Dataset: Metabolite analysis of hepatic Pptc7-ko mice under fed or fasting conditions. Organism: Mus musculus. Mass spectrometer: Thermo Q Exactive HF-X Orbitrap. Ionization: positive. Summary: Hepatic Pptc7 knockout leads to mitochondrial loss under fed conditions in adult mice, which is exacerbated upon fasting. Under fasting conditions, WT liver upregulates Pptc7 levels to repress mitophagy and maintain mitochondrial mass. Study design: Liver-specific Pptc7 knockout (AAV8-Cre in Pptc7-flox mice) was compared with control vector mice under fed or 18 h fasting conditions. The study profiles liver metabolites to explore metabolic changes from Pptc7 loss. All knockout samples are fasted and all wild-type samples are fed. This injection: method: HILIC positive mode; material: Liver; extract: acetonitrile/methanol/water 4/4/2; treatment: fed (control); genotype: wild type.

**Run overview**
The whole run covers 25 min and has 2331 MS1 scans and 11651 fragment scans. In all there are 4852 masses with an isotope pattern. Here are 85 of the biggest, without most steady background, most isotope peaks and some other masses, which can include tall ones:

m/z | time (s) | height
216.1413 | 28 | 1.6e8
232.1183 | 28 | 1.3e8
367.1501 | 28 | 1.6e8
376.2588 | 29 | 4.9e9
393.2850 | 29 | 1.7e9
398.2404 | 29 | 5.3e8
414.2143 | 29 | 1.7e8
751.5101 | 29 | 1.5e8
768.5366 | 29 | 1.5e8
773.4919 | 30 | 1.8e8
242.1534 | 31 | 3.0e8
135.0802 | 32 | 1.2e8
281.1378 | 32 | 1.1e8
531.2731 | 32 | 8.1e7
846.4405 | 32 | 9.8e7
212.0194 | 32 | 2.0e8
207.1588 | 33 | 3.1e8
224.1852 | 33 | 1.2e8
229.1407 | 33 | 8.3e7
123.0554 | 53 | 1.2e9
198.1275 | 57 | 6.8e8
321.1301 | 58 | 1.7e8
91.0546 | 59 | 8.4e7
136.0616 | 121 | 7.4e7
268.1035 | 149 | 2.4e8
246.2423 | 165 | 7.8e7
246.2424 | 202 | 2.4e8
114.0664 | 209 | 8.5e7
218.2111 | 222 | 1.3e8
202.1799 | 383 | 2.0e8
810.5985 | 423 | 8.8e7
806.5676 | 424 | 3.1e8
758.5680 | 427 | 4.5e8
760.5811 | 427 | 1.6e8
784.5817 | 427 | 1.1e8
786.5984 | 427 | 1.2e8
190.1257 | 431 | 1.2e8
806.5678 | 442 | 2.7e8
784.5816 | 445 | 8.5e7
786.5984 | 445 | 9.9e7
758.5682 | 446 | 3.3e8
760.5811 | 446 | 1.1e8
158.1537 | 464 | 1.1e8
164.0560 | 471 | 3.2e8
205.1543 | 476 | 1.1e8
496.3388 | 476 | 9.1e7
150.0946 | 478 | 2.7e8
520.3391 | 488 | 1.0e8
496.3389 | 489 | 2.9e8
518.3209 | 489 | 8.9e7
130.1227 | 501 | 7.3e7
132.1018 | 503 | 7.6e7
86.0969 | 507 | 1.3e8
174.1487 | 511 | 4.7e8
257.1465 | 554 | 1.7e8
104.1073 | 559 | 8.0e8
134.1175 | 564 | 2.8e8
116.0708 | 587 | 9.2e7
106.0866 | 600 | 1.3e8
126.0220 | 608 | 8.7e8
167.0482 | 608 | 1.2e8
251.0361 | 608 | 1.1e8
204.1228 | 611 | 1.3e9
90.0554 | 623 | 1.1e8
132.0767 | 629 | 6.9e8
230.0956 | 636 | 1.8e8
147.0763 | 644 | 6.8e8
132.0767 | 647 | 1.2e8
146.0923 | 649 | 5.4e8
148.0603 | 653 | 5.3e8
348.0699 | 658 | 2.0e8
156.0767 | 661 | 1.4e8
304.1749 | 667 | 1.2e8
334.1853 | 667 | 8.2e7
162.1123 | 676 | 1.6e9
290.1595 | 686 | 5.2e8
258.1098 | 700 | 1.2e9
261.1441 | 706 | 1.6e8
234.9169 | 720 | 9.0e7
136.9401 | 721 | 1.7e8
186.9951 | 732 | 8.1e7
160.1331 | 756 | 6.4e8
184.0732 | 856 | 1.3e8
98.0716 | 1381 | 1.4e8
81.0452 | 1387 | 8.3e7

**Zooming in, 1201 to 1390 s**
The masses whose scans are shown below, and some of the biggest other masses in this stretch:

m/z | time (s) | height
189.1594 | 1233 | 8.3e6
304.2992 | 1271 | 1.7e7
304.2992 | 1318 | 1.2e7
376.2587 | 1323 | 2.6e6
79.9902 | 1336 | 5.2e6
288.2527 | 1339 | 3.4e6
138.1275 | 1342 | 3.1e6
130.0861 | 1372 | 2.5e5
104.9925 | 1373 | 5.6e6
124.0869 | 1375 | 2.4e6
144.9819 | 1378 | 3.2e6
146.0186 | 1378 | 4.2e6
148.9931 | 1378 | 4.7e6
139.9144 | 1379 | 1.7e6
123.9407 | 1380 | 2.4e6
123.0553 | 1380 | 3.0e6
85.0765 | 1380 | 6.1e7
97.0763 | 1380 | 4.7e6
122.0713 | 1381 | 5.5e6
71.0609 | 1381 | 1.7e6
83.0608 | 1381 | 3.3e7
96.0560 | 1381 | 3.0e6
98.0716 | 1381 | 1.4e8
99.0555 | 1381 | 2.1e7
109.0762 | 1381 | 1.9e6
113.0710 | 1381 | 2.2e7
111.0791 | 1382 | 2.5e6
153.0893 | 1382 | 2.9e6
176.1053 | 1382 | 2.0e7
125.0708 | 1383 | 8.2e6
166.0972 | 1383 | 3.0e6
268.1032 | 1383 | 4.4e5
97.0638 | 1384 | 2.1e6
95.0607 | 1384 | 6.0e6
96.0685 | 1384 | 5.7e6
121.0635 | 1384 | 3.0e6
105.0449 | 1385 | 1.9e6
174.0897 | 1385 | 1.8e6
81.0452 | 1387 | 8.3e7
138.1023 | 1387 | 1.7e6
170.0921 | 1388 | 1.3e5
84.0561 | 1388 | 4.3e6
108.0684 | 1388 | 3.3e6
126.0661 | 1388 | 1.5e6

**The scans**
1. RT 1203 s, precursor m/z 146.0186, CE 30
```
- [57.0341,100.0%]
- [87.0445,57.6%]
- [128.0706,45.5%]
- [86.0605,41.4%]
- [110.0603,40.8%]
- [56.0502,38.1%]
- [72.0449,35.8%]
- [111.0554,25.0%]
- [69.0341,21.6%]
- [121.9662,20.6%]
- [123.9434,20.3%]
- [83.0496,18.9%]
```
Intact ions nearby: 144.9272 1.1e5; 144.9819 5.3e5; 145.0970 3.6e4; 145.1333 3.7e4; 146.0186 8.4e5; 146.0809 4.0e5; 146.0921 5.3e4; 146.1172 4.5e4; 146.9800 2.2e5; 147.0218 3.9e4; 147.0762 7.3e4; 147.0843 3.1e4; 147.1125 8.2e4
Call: Not annotated.

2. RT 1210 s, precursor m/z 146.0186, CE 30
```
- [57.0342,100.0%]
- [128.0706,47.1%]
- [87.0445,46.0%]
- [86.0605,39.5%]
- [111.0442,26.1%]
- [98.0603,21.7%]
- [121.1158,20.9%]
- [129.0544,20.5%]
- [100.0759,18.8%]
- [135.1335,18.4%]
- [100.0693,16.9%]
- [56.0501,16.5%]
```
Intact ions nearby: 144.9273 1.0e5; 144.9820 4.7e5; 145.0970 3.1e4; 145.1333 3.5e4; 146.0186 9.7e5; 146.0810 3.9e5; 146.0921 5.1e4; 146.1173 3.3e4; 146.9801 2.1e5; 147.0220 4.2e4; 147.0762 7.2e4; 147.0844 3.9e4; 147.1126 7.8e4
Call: Unknown.

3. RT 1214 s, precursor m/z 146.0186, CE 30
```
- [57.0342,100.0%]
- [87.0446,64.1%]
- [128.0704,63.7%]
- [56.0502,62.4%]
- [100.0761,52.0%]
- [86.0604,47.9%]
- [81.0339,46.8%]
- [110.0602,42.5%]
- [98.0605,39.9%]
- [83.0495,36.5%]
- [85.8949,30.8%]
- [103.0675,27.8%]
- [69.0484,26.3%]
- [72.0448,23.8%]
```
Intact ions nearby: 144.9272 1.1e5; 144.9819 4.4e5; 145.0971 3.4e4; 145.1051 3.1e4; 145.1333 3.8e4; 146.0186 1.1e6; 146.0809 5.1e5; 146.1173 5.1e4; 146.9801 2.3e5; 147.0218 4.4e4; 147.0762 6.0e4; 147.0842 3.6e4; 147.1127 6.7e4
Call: Not annotated.

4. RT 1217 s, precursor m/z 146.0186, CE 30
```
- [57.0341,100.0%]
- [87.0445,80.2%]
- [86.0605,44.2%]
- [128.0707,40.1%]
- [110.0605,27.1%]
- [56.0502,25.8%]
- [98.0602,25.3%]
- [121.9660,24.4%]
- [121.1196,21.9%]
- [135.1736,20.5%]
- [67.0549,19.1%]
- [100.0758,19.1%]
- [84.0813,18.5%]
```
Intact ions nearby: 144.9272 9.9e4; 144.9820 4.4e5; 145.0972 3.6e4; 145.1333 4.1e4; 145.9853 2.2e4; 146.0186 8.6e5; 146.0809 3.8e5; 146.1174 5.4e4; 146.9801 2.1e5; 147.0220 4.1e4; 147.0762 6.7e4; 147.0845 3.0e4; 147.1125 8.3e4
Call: No annotation.

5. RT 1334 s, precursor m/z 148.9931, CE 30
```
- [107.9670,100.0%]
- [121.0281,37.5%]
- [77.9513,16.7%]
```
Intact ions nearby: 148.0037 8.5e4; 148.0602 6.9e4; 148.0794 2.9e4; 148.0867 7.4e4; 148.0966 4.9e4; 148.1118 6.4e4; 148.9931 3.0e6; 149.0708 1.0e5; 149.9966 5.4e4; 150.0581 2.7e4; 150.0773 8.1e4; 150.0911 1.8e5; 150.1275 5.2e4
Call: Likely inorganic or metal-containing ion. A better scan would help confirm this. Estimated probability 0.78.

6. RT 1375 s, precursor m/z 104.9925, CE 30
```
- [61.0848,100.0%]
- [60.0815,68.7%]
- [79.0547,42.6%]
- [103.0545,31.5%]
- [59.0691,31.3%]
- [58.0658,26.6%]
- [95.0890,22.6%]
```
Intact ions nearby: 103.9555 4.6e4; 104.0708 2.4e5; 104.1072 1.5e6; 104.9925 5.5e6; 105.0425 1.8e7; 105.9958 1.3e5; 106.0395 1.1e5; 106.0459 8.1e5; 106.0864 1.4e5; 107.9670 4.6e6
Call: No confident match or formula. The spectrum may be mixed.

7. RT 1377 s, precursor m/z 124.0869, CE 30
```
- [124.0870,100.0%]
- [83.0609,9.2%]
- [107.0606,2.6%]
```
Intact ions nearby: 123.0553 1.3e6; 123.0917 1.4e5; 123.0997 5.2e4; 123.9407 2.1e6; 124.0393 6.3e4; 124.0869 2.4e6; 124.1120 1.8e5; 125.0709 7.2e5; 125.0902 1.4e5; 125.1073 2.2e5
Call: The ion is C6H10N3+. A better scan would help confirm this. Estimated probability 0.98. The spectrum may be mixed.

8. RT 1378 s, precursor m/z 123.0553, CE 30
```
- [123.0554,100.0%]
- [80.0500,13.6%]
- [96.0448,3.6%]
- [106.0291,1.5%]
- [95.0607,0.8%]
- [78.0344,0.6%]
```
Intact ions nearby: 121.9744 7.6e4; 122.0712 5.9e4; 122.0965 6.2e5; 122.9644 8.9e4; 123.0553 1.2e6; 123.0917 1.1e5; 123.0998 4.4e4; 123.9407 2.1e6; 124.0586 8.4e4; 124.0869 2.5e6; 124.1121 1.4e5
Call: Assigned product ions: 106.0291 C6H4NO+, 96.0448 C5H6NO+, 95.0607 C5H7N2+, 80.0500 C5H6N+, 78.0344 C5H4N+. Likely Nicotinamide, NC(=O)c1cccnc1 (C6H6N2O, [M+H]+). Estimated probability 0.73.
Chance of each structure for C6H6N2O [M+H]+: Nicotinamide, NC(=O)c1cccnc1 (73%); not listed (27%)

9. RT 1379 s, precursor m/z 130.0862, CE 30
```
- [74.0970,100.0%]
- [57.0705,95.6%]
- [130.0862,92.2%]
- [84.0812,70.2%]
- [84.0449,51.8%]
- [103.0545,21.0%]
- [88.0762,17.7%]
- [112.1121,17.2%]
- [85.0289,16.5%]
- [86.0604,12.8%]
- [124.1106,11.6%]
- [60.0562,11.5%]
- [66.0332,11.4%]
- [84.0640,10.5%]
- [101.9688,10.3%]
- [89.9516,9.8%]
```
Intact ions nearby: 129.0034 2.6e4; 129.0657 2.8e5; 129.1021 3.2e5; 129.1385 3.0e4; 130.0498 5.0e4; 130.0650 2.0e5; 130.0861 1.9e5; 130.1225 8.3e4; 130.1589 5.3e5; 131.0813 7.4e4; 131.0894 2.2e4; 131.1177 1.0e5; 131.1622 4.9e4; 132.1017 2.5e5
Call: Fragment formulas: 84.0812 C5H10N+, 84.0449 C4H6NO+, 74.0970 C4H12N+, 57.0705 C4H9+. Ion C6H12NO2+, likely [M+H]+ of C6H11NO2; structure open. Estimated probability 0.90. The spectrum may be mixed.
Chance of each structure for C6H11NO2 [M+H]+: Pipecolic acid, O=C(O)C1CCCCN1 (20%); cycloleucine, NC1(C(=O)O)CCCC1 (4%); 2-imino-3-methylpentanoic acid, CCC(C)C(=N)C(=O)O (4%); N-(2-methylpropyl)-2-oxoacetamide, CC(C)CNC(=O)C=O (3%); not listed (69%)

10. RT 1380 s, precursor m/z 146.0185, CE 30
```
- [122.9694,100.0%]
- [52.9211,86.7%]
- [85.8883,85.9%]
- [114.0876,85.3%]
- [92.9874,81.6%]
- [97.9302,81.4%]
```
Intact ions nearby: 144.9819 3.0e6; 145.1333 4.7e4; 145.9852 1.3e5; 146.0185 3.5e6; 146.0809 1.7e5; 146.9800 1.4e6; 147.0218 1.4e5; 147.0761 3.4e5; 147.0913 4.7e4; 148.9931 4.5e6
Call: Likely inorganic or metal-containing ion. Estimated probability 0.65.

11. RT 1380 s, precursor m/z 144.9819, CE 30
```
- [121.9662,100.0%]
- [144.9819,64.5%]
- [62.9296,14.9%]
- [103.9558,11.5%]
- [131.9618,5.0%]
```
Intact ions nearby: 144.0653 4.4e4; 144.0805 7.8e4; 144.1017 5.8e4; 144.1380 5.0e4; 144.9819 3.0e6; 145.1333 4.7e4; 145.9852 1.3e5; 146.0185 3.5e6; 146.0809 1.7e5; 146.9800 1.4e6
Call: Likely inorganic or metal-containing ion. Estimated probability 0.80.

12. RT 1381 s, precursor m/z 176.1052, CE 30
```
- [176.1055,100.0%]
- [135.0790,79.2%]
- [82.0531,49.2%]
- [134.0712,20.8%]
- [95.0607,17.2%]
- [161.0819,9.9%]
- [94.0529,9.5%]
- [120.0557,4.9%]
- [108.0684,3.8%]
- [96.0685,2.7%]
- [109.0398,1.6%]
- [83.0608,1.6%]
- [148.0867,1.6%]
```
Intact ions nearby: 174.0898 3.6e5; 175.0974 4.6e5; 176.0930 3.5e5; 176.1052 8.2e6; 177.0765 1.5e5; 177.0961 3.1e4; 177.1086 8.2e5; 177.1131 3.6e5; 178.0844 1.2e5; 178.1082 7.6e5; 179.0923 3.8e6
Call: By mass alone: 161.0819 C8H9N4+, 134.0712 C7H8N3+, 120.0557 C6H6N3+.

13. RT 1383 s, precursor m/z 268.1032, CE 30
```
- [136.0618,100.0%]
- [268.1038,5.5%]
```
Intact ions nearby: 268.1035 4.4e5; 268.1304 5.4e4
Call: Likely Adenosine, Nc1ncnc2c1ncn2C1OC(CO)C(O)C1O (C10H13N5O4, [M+H]+). A better scan would help confirm this. Estimated probability 0.70.
Chance of each structure for C10H13N5O4 [M+H]+: Adenosine, Nc1ncnc2c1ncn2C1OC(CO)C(O)C1O (70%); not listed (30%)

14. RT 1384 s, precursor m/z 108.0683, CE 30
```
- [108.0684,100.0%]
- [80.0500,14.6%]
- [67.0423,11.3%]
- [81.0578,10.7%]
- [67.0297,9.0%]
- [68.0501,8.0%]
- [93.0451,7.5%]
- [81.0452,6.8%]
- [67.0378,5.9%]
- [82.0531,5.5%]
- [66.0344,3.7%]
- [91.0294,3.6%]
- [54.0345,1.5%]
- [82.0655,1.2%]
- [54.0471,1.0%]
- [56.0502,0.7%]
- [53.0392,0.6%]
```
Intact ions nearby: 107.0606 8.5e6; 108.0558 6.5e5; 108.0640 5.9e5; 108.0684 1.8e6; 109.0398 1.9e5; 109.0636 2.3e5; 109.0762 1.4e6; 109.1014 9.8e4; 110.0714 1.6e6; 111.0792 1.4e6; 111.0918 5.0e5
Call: Neutral losses: HCN to 81.0578. By mass alone: 93.0451 C5H5N2+, 81.0452 C4H5N2+, 80.0500 C5H6N+.

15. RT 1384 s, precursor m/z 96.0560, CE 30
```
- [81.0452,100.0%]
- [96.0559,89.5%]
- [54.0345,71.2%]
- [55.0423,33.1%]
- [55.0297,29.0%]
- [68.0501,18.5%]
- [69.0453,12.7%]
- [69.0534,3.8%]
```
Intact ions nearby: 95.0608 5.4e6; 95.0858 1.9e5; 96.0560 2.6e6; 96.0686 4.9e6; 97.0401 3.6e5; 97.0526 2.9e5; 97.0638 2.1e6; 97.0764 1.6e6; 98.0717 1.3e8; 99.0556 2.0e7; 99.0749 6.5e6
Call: By mass alone: 81.0452 C4H5N2+. The spectrum may be mixed.

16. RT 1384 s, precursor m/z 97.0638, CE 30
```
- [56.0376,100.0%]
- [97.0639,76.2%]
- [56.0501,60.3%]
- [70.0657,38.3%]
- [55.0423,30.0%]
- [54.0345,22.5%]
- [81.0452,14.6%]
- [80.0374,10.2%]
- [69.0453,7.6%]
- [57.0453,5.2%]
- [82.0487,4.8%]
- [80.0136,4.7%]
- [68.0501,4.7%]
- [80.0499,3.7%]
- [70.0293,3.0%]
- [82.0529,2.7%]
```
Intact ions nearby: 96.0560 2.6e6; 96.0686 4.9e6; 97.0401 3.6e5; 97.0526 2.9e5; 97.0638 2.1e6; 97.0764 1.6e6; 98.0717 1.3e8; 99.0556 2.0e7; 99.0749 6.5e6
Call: By mass alone: 81.0452 C4H5N2+. The spectrum may be mixed.

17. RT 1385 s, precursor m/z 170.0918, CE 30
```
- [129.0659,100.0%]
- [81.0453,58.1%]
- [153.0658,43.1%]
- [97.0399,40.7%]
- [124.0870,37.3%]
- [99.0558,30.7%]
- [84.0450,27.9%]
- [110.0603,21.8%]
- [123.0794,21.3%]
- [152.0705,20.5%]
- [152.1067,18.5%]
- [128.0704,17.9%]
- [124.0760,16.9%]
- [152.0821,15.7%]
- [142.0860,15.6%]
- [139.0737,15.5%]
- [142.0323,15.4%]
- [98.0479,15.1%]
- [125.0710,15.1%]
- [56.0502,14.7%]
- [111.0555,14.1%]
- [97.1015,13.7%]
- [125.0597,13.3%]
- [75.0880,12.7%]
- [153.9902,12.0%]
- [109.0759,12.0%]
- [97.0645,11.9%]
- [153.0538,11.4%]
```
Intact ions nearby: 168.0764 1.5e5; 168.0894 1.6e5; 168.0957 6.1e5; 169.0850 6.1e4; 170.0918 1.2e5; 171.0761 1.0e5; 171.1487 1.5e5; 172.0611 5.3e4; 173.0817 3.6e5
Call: Neutral losses: NH3 to 153.0658, H2O to 152.0821, CH3NO to 125.0710, CH2O2 to 124.0870. By mass alone: 153.0658 C7H9N2O2+, 129.0659 C5H9N2O2+, 124.0870 C6H10N3+, 99.0558 C4H7N2O+, 97.0399 C4H5N2O+.

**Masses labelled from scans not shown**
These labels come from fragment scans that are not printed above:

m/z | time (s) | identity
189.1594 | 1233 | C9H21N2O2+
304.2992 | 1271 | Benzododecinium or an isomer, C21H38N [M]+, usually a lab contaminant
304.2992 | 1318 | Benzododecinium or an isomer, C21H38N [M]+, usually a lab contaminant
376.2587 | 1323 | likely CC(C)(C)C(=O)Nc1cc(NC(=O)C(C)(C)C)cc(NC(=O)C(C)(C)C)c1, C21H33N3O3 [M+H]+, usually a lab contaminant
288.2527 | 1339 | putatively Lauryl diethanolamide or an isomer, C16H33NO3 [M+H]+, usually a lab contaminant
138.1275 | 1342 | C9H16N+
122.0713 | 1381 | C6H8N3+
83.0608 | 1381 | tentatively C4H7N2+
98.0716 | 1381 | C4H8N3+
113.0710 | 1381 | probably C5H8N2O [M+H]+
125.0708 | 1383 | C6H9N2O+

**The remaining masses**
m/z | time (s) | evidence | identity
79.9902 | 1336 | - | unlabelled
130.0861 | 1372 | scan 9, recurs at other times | probably C6H11NO2 [M+H]+ (the spectrum may be mixed) (perhaps background, or a peak's tail)
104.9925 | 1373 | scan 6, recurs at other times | unlabelled (perhaps background, or a peak's tail)
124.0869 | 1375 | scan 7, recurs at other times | probably C6H10N3+ (the spectrum may be mixed) (perhaps background, or a peak's tail)
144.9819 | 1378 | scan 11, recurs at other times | probably an inorganic or metal-containing ion (perhaps background, or a peak's tail)
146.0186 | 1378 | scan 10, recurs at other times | probably an inorganic or metal-containing ion (perhaps background, or a peak's tail)
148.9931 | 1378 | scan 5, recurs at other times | probably an inorganic or metal-containing ion (perhaps background, or a peak's tail)
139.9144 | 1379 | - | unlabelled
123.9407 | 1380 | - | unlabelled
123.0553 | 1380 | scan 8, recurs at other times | likely Nicotinamide, C6H6N2O [M+H]+ (perhaps background, or a peak's tail)
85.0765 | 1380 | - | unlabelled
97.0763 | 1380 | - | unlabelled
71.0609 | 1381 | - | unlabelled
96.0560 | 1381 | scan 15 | unlabelled
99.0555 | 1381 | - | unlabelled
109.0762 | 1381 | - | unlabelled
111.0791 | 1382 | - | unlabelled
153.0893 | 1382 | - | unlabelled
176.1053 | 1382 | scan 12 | unlabelled
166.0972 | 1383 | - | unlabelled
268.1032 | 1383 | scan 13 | likely Adenosine, C10H13N5O4 [M+H]+
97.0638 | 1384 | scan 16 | unlabelled
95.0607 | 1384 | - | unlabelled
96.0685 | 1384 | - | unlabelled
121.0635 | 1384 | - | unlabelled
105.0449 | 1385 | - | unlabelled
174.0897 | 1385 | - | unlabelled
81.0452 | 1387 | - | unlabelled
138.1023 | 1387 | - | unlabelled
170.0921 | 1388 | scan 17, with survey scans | probably an isotope peak of 167.0924
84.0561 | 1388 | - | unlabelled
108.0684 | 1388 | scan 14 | unlabelled
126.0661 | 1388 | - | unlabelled